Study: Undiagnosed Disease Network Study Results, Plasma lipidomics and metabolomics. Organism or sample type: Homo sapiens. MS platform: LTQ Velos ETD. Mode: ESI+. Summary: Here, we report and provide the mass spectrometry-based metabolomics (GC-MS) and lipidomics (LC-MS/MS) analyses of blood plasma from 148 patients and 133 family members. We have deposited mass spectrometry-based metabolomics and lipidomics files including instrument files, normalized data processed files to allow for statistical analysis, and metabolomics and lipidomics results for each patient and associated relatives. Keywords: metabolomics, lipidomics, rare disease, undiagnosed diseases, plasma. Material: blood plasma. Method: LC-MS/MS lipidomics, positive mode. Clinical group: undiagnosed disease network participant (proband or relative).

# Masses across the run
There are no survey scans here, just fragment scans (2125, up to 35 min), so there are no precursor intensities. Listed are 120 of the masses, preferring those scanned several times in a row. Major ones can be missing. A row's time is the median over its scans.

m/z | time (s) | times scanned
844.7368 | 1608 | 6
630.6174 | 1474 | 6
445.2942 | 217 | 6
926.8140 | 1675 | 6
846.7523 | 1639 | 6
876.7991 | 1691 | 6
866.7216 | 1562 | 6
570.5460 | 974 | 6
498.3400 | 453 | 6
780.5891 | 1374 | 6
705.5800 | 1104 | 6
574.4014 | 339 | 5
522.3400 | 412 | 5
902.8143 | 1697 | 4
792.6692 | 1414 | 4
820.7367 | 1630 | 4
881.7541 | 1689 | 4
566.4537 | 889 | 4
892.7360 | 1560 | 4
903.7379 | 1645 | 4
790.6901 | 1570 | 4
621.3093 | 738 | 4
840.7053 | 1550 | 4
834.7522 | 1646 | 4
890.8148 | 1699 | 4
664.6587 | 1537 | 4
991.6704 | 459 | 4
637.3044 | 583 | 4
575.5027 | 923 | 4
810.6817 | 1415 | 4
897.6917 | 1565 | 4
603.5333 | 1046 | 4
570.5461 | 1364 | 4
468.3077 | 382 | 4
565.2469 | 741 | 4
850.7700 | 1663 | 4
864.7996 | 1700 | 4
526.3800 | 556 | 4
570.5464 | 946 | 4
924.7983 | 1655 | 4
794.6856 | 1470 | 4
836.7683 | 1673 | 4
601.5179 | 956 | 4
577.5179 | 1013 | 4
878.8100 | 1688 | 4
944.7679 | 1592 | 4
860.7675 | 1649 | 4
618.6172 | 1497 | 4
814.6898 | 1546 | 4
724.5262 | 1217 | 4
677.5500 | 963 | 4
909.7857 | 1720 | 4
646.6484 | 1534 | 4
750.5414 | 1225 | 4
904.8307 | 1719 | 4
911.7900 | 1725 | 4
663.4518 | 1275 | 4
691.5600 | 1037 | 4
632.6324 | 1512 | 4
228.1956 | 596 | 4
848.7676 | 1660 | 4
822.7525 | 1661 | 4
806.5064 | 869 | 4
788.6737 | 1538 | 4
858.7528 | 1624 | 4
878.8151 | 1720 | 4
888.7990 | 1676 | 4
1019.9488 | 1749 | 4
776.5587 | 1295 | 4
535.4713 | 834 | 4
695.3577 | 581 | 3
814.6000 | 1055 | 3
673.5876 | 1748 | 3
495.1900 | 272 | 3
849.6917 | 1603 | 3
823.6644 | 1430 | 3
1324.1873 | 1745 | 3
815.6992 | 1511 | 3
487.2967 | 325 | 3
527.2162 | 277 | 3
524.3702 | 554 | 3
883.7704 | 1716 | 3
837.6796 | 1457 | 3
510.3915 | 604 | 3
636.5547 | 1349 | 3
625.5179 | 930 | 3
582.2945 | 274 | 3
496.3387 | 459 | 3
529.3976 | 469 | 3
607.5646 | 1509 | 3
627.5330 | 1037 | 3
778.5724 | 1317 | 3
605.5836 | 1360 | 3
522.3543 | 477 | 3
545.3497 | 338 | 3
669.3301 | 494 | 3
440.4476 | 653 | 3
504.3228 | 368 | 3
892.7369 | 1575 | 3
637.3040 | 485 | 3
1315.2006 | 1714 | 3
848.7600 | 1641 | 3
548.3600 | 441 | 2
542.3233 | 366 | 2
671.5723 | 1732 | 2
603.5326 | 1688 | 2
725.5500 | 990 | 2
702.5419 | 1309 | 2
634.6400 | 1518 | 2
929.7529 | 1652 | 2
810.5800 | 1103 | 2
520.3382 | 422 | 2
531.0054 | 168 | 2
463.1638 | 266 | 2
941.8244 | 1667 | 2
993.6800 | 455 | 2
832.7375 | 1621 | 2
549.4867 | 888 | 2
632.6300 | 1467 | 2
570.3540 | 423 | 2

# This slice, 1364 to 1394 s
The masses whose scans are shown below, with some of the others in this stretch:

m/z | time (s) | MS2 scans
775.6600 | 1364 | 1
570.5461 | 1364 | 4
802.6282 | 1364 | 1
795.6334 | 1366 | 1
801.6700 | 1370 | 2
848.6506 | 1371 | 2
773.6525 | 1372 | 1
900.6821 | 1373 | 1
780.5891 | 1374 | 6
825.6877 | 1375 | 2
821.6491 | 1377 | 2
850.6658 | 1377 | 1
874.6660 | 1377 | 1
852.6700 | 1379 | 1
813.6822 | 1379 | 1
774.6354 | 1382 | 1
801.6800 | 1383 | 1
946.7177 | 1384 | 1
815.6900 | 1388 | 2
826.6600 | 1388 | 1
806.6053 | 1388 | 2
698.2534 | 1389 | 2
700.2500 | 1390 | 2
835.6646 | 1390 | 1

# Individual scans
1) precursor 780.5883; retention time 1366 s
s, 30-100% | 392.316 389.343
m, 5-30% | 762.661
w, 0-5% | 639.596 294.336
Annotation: Likely the lipid PE 40:3 (C45H84NO8P, [M+H-H2O]+).
Annotated peaks:
392.316 C24H42NO3+
389.343 C26H45O2+

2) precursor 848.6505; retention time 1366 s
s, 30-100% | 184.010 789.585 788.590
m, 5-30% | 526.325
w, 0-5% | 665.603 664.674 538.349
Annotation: The ion is C50H91NO7P+. A better scan would help confirm this. Much of the strong signal is not assigned to this ion.

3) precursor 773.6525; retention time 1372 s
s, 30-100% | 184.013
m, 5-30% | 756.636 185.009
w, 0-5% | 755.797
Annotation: Likely the lipid SM 39:1;O2 (C44H89N2O6P, [M+H]+). A better scan would help confirm this.

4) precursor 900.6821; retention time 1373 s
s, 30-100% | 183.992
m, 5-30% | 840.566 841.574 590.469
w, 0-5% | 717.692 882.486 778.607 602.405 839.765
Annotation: Ion formula probably C54H95NO7P+. A better scan would help confirm this.
Annotated peaks:
717.692 C51H89O+
590.469 C36H65NO3P+
183.992 C7H5O4P+•

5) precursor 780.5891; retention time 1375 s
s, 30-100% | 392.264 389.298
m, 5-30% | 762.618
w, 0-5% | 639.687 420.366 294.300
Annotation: Ion formula probably C45H83NO7P+. A better scan would help confirm this.

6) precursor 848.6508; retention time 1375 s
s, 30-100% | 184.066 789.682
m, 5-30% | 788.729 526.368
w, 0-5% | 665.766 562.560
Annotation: Ion formula probably C50H91NO7P+. A better scan would help confirm this.

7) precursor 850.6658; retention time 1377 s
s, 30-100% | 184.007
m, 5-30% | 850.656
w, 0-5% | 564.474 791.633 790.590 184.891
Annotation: Ion formula probably C50H93NO7P+. A better scan would help confirm this.

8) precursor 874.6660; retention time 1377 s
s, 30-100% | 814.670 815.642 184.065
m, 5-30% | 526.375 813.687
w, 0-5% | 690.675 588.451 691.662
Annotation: Ion formula probably C52H93NO7P+. A better scan would help confirm this.

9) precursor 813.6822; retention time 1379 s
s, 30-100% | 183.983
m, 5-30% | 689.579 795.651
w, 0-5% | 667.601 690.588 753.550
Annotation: Ion formula probably C47H94N2O6P+. A better scan would help confirm this. Much of the strong signal is not assigned to this ion.

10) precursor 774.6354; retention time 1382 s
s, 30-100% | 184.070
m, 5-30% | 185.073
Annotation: The ion is C44H89NO7P+.

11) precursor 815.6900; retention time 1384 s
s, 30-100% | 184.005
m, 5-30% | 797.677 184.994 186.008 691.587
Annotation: Ion formula probably C47H94N2O6P+. The selected precursor is its M+2 isotope peak.

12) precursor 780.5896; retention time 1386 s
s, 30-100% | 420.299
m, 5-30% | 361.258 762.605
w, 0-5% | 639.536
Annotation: Ion formula probably C45H83NO7P+. A better scan would help confirm this.

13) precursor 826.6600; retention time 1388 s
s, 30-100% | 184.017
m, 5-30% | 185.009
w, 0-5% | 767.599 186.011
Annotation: Ion formula probably C48H91NO7P+. The selected precursor is its M+2 isotope peak.

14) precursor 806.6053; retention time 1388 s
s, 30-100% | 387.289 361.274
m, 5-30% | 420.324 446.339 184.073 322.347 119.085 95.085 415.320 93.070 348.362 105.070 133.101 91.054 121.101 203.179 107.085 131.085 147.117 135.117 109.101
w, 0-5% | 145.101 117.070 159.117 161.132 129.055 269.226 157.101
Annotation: The ion is C47H85NO7P+. Class: Glycerophospholipids.
Annotated peaks:
446.339 C24H49NO4P+
420.324 C22H47NO4P+
415.320 C27H43O3+
387.289 C25H39O3+
361.274 C23H37O3+
348.362 C24H46N+
322.347 C22H44N+
203.179 C15H23+
184.073 C5H15NO4P+
147.117 C11H15+
145.101 C11H13+
135.117 C10H15+
133.101 C10H13+
131.085 C10H11+
121.101 C9H13+
119.085 C9H11+
117.070 C9H9+
109.101 C8H13+
107.085 C8H11+
105.070 C8H9+
95.085 C7H11+
93.070 C7H9+
91.054 C7H7+

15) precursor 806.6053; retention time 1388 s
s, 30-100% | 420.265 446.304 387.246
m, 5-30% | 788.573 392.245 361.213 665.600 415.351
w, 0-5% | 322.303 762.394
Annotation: The ion is C47H85NO7P+. Class: Glycerophospholipids. A better scan would help confirm this.
Annotated peaks:
788.573 C47H81O7P+•
665.600 C42H82O3P+
446.304 C23H45NO5P+
420.265 C24H39NO3P+
361.213 C18H34O5P+

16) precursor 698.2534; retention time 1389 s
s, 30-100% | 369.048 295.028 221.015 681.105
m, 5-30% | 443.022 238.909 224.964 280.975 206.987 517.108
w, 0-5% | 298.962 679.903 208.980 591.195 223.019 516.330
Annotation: Reads as siloxane background ion. A better scan would help confirm this.

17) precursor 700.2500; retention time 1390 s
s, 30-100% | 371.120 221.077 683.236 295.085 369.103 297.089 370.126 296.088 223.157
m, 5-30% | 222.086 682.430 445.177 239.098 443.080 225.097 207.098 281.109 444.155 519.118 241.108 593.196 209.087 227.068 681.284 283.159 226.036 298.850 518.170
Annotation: Reads as siloxane background ion. A better scan would help confirm this.

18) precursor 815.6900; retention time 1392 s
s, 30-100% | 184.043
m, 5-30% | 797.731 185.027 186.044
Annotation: A weak lead: SM 42:2;O2, C47H93N2O6P, [M+H]+. The selected precursor is its M+2 isotope peak.

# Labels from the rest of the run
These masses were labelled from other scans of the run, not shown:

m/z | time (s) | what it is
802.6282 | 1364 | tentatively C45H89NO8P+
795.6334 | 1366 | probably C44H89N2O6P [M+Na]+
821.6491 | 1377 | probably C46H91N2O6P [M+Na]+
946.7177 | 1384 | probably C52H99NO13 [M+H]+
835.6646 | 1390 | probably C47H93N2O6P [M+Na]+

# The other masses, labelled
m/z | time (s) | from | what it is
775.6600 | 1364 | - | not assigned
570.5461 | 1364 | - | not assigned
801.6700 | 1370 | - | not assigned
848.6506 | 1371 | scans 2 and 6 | probably C50H91NO7P+ (the spectrum may be mixed)
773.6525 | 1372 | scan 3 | likely SM 39:1;O2, C44H89N2O6P [M+H]+
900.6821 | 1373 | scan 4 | tentatively C54H95NO7P+
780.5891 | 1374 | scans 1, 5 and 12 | likely PE 40:3, C45H84NO8P [M+H-H2O]+
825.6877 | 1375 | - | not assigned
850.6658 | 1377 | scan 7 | tentatively C50H93NO7P+
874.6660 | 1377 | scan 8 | tentatively C52H93NO7P+
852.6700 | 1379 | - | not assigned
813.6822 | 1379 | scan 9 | tentatively C47H94N2O6P+ (the spectrum may be mixed)
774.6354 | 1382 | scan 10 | probably C44H89NO7P+
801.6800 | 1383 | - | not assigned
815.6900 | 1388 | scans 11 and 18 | perhaps an isotope peak of C47H94N2O6P+
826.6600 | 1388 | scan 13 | perhaps an isotope peak of C48H91NO7P+
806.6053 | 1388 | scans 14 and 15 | C47H85NO7P+
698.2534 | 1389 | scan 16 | probably a siloxane background ion
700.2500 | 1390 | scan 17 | probably a siloxane background ion